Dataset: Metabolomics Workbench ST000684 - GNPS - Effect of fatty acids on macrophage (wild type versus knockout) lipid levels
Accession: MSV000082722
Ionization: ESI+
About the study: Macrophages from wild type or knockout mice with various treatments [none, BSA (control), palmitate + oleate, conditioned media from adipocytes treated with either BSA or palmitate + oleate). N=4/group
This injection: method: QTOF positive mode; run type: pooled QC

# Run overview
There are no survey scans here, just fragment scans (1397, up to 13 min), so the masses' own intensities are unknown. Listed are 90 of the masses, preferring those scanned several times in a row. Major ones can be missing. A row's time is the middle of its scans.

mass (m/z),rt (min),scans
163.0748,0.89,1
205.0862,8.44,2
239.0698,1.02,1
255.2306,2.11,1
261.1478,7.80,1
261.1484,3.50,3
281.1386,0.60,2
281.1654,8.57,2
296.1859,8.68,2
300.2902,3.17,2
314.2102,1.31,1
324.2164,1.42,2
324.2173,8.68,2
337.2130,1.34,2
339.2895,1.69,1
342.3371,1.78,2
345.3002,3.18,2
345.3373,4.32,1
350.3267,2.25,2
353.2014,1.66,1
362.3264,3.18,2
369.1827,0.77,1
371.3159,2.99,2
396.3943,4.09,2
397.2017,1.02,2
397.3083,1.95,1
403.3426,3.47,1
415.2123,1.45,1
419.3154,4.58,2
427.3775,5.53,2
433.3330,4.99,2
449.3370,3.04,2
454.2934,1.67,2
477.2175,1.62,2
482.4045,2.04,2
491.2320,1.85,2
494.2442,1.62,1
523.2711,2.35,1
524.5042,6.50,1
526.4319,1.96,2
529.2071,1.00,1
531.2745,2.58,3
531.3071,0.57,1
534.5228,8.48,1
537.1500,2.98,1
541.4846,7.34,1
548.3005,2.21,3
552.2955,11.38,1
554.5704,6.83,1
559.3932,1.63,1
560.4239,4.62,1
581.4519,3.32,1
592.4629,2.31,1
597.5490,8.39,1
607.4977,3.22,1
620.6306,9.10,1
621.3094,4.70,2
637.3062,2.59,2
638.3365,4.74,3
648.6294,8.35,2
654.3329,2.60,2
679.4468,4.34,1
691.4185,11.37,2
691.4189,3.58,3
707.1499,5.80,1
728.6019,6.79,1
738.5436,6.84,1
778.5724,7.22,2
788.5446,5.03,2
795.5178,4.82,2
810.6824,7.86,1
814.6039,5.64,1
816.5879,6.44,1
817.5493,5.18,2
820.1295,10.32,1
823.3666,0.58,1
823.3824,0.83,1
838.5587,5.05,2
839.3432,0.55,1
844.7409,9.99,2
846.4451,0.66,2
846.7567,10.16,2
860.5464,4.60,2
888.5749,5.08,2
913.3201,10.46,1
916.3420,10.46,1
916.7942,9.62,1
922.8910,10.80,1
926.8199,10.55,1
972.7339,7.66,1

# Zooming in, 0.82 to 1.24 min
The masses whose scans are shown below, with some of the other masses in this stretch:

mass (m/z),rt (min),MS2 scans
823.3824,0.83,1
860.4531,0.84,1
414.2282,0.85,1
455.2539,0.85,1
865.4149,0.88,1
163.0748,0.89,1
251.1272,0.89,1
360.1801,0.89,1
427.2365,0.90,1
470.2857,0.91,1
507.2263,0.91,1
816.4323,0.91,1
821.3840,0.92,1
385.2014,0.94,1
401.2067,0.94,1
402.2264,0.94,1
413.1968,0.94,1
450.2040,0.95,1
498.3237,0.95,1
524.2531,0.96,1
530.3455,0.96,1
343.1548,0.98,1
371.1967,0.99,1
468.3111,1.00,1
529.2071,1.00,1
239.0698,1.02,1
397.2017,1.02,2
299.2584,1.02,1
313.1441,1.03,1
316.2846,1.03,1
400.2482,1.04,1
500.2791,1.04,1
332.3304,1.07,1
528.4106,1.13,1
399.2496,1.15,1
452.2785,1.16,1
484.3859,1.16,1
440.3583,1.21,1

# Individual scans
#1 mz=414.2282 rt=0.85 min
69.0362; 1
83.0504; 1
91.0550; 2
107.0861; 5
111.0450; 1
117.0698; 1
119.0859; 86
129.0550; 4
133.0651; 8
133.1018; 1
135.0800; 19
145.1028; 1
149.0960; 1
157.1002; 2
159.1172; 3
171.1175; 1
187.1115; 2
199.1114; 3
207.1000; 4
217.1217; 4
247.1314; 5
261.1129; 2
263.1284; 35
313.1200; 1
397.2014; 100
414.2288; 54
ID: The ion is C24H32NO5+.
Peaks:
  107.0861 C8H11+
  119.0859 C9H11+
  133.0651 C9H9O+
  135.0800 C9H11O+
  263.1284 C15H19O4+
  397.2014 C24H29O5+ (NH3 lost)
  414.2288 C24H32NO5+ (precursor)

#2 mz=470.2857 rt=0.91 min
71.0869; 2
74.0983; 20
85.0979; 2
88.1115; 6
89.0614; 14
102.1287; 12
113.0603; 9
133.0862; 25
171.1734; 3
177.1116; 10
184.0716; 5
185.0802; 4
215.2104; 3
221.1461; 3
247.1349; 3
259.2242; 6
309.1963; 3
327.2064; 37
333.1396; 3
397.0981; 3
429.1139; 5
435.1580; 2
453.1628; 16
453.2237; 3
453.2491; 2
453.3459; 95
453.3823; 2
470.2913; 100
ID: Small ions: 113.0603 C6H9O2+, 102.1287 C6H16N+, 88.1115 C5H14N+.

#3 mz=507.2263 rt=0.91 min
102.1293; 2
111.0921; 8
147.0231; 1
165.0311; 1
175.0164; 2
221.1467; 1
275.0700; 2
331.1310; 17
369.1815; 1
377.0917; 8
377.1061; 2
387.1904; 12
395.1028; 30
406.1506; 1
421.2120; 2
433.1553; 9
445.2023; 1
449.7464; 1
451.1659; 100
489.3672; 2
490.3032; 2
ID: Precursor loses C4H8 to 451.1659. Small ions: 111.0921 C6H11N2+.

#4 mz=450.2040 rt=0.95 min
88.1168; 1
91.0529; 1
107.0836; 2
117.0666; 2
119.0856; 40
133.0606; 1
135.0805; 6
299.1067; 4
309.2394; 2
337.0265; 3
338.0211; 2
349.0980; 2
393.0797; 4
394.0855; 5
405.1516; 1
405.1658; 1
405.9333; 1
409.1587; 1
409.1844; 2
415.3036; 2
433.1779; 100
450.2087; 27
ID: Precursor loses NH3 to 433.1779. Small ions: 119.0856 C9H11+. Tentative formulas, best first: C25H28N3O5+, score 0.34; C22H32N3O5S+, score 0.27; C20H33N3NaO5S+, score 0.12.

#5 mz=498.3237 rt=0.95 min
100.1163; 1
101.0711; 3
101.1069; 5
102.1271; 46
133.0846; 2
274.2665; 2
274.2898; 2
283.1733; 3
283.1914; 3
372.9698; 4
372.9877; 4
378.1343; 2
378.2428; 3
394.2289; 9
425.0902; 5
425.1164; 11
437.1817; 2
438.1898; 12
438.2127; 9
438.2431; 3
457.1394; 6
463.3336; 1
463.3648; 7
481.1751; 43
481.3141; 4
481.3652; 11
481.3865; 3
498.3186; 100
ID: Small ions: 102.1271 C6H16N+, 101.1069 C5H13N2+, 101.0711 C4H9N2O+.

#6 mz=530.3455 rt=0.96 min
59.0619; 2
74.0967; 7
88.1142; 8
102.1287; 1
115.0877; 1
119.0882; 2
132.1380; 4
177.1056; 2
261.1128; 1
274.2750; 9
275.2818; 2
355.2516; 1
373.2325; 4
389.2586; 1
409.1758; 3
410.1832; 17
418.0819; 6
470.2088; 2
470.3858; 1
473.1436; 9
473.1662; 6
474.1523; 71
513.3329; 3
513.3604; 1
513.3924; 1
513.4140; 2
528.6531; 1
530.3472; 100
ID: Small ions: 132.1380 C7H18NO+, 74.0967 C4H12N+.

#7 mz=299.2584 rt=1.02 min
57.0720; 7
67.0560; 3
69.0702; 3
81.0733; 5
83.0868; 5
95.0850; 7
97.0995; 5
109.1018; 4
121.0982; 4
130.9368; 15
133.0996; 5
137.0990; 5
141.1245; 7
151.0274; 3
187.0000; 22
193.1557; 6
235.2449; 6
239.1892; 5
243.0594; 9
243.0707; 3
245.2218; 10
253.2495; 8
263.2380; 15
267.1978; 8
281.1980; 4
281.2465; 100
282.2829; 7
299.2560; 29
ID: C18H35O3+; most likely C18H34O3 as [M+H]+. No structure assigned. A better scan would help confirm this.
Candidates for C18H34O3 [M+H]+, with the chance of each:
  FA 18:1+1O, CCCCCCCCC1OC1CCCCCCCC(=O)O, p=0.25
  4-Oxooctadecanoic acid, CCCCCCCCCCCCCCC(=O)CCC(=O)O, p=0.05
  12-Oxooctadecanoic acid, CCCCCCC(=O)CCCCCCCCCCC(=O)O, p=0.03
  10-Oxooctadecanoic acid, CCCCCCCCC(=O)CCCCCCCCC(=O)O, p=0.03
  other, p=0.64
Peaks:
  95.0850 C7H11+
  109.1018 C8H13+
  263.2380 C18H31O+ (2 H2O lost)
  281.2465 C18H33O2+ (H2O lost)
  299.2560 C18H35O3+ (precursor)

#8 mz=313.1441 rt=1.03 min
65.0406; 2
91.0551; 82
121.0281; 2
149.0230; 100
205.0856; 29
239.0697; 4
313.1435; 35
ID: [M+H]+ of C19H20O4; probably Benzyl butyl phthalate, CCCCOC(=O)c1ccccc1C(=O)OCc1ccccc1 or a near isomer. Class: Benzene and substituted derivatives.
Candidates for C19H20O4 [M+H]+, with the chance of each:
  Benzyl butyl phthalate, CCCCOC(=O)c1ccccc1C(=O)OCc1ccccc1, p=0.45
  other, p=0.55
Peaks:
  91.0551 C7H7+
  149.0230 C8H5O3+
  205.0856 C12H13O3+
  239.0697 C15H11O3+ (C4H10O lost)
  313.1435 C19H21O4+ (precursor)

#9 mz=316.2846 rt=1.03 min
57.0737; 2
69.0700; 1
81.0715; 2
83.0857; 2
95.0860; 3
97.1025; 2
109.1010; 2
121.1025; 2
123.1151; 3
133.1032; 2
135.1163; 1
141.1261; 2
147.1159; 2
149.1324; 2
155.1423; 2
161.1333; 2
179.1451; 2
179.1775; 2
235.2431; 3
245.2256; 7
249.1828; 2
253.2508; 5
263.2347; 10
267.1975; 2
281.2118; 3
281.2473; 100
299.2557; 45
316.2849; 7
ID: Appears at about the same time as scan 7, and the two masses fit one molecule, C18H34O3, as [M+H]+ there and [M+NH4]+ here. That would make the ion C18H38NO3+.
Peaks:
  245.2256 C18H29+
  281.2473 C18H33O2+ (H2O + NH3 lost)
  316.2849 C18H38NO3+ (precursor)

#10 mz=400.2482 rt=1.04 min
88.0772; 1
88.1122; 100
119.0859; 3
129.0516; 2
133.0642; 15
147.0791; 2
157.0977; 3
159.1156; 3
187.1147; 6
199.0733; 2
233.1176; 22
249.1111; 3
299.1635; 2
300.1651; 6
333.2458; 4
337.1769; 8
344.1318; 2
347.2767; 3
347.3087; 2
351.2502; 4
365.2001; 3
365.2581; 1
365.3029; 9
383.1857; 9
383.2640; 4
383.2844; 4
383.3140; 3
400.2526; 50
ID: Tentative formulas, best first: C24H34NO4+, score 0.66. If C24H34NO4+: fragment formulas: 233.1176 C14H17O3+, 133.0642 C9H9O+, 88.1122 C5H14N+.

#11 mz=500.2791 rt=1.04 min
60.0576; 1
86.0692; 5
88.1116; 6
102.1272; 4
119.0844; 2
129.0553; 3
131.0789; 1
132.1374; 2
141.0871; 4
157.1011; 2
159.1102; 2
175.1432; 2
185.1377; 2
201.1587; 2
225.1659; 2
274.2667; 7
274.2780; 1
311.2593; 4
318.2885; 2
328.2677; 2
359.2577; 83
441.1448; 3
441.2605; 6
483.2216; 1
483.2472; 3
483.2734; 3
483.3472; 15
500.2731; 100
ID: Level 3: LPE 20:5 | C25H42NO7P | [M+H]+.
Peaks:
  88.1116 C5H14N+
  102.1272 C6H16N+
  311.2593 C19H35O3+
  359.2577 C23H35O3+
  500.2731 C25H43NO7P+ (precursor)

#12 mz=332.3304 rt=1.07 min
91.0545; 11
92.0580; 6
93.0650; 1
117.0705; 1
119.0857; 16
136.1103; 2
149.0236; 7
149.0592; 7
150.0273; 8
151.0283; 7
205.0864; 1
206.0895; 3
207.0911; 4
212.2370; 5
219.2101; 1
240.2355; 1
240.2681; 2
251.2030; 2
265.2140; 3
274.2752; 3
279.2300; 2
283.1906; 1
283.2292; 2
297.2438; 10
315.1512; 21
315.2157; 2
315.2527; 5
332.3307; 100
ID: Ion formula probably C23H42N+.

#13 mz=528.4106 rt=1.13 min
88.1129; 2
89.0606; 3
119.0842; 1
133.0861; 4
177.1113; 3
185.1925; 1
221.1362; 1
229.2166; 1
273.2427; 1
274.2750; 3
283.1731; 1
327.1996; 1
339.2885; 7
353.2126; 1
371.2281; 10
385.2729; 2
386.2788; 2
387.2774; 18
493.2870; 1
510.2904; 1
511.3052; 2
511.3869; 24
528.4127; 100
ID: Tentatively CCCCCCCCCCOCCOCCOCCOCCOCCOCCOCCOCCO or a related isomer (C26H54O9, [M+NH4]+). Class: Organooxygen compounds.
Peaks:
  89.0606 C4H9O2+
  133.0861 C6H13O3+
  177.1113 C8H17O4+
  229.2166 C14H29O2+
  273.2427 C16H33O3+
  274.2750 C16H36NO2+
  371.2281 C16H35O9+
  511.3869 C26H55O9+ (NH3 lost)
  528.4127 C26H58NO9+ (precursor)

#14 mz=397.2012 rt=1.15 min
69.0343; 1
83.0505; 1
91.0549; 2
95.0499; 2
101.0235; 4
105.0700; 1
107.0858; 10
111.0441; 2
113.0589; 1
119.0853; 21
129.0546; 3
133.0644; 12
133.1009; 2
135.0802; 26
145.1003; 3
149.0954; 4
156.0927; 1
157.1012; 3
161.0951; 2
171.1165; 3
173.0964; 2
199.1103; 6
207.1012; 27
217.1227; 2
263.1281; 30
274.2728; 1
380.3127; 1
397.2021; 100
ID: Ion formula probably C24H29O5+.
Candidates for C24H30O6 [M+H-H2O]+, with the chance of each:
  Dimethyldibenzylidene sorbitol, Cc1ccc(C2OC3COC(c4ccc(C)c(C)c4)OC3C(C(O)CO)O2)cc1C, p=0.10
  Cc1cc(C)cc(C2OC3COC(c4cc(C)cc(C)c4)OC3C(C(O)CO)O2)c1, p=0.03
  other, p=0.87
Peaks:
  91.0549 C7H7+
  95.0499 C6H7O+
  101.0235 C4H5O3+
  105.0700 C8H9+
  107.0858 C8H11+
  111.0441 C6H7O2+
  119.0853 C9H11+
  129.0546 C6H9O3+
  133.0644 C9H9O+
  133.1009 C10H13+
  135.0802 C9H11O+
  145.1003 C11H13+
  149.0954 C10H13O+
  157.1012 C12H13+
  171.1165 C13H15+
  173.0964 C12H13O+
  207.1012 C12H15O3+
  217.1227 C14H17O2+
  263.1281 C15H19O4+
  397.2021 C24H29O5+ (precursor)

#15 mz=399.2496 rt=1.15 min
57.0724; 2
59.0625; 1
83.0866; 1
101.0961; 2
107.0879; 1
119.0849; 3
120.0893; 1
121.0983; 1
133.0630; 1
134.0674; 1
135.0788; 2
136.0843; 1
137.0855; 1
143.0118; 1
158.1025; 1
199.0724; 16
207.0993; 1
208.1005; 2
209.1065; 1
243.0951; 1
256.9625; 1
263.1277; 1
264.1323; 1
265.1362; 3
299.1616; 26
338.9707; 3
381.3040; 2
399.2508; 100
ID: Tentatively Tri(butoxyethyl)phosphate, CCCCOCCOP(=O)(OCCOCCCC)OCCOCCCC (C18H39O7P, [M+H]+). Class: Organic phosphoric acids and derivatives.
Candidates for C18H39O7P [M+H]+, with the chance of each:
  Tri(butoxyethyl)phosphate, CCCCOCCOP(=O)(OCCOCCCC)OCCOCCCC, p=0.74
  tris[1-(2-methylpropoxy)ethyl] phosphate, CC(C)COC(C)OP(=O)(OC(C)OCC(C)C)OC(C)OCC(C)C, p=0.04
  other, p=0.22
Peaks:
  101.0961 C6H13O+
  119.0849 C9H11+
  199.0724 C6H16O5P+
  299.1616 C12H28O6P+
  399.2508 C18H40O7P+ (precursor)

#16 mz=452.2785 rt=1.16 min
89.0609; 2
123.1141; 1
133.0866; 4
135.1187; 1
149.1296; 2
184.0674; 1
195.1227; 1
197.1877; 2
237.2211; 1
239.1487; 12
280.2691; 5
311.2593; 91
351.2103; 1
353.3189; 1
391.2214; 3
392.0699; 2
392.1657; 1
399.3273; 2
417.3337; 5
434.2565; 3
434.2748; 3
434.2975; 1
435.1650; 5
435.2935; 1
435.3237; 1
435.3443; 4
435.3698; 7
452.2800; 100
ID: [M+H]+ of LPE 16:1, C21H42NO7P (rule-based lipid annotation). The chain is known only by its carbons and double bonds.
Peaks:
  133.0866 C6H13O3+
  311.2593 C19H35O3+
  452.2800 C21H43NO7P+ (precursor)

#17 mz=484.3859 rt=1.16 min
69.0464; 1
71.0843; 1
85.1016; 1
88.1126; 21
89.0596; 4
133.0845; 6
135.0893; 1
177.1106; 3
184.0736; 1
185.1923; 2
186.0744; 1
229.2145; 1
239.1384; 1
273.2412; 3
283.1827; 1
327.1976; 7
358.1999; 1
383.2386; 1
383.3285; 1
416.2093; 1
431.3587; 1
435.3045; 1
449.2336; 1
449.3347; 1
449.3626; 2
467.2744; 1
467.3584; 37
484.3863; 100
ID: Precursor loses NH3 to 467.3584. Small ions: 89.0596 C4H9O2+, 88.1126 C5H14N+. Tentative formulas, best first: C23H55N3O5P+, score 0.26.

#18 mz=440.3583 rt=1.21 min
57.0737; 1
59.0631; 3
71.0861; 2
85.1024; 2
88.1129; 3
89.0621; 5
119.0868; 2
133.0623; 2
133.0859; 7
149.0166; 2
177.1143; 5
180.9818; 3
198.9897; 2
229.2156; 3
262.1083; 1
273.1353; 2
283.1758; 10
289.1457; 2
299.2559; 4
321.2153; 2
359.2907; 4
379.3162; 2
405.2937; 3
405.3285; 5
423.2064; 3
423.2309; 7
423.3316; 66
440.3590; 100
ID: Tentatively CCCCCCCCCCOCCOCCOCCOCCOCCOCCO or a related isomer (C22H46O7, [M+NH4]+). Class: Organooxygen compounds. A better scan would help confirm this.
Peaks:
  133.0859 C6H13O3+
  283.1758 C12H27O7+
  423.3316 C22H47O7+ (NH3 lost)
  440.3590 C22H50NO7+ (precursor)

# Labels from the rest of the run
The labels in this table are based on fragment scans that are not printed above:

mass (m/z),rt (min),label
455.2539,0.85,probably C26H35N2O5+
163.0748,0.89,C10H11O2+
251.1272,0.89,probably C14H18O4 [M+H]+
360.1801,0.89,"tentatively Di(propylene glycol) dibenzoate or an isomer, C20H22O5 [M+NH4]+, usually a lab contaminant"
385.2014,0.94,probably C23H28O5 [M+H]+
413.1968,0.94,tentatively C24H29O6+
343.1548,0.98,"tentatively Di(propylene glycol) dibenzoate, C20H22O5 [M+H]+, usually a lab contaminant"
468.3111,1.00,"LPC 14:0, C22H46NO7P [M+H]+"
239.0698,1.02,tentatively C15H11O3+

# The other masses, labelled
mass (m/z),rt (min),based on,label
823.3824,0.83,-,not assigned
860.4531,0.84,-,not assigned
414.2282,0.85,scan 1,C24H32NO5+
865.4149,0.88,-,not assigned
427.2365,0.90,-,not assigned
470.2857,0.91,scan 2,not assigned
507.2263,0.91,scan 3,not assigned
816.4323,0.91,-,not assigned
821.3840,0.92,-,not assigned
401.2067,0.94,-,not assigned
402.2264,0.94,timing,probably [M+NH4]+ of the molecule that gives 385.2014 (C23H28O5)
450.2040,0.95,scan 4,not assigned
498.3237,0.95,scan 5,not assigned
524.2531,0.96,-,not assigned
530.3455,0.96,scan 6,not assigned
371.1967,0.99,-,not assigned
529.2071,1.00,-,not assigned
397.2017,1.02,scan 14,tentatively C24H29O5+
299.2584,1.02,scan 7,probably C18H34O3 [M+H]+
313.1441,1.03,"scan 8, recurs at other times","likely Benzyl butyl phthalate or an isomer, C19H20O4 [M+H]+, usually a lab contaminant (perhaps background, or a peak's tail)"
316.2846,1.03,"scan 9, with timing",probably [M+NH4]+ of the molecule that gives 299.2584 (C18H34O3)
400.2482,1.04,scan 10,not assigned
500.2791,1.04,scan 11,"LPE 20:5, C25H42NO7P [M+H]+"
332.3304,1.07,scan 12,tentatively C23H42N+
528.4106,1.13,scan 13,"tentatively CCCCCCCCCCOCCOCCOCCOCCOCCOCCOCCOCCO or an isomer, C26H54O9 [M+NH4]+, usually a lab contaminant"
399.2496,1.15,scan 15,"tentatively Tri(butoxyethyl)phosphate, C18H39O7P [M+H]+, usually a lab contaminant"
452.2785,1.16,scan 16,"LPE 16:1, C21H42NO7P [M+H]+"
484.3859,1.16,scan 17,not assigned
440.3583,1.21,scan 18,"tentatively CCCCCCCCCCOCCOCCOCCOCCOCCOCCO or an isomer, C22H46O7 [M+NH4]+, usually a lab contaminant"

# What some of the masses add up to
- At 0.94 min, 2 masses probably come from one molecule, C23H28O5: 385.2014 [M+H]+ and 402.2264 [M+NH4]+.
- At 1.02 min, 2 masses probably come from one molecule, C18H34O3: 299.2584 [M+H]+ and 316.2846 [M+NH4]+.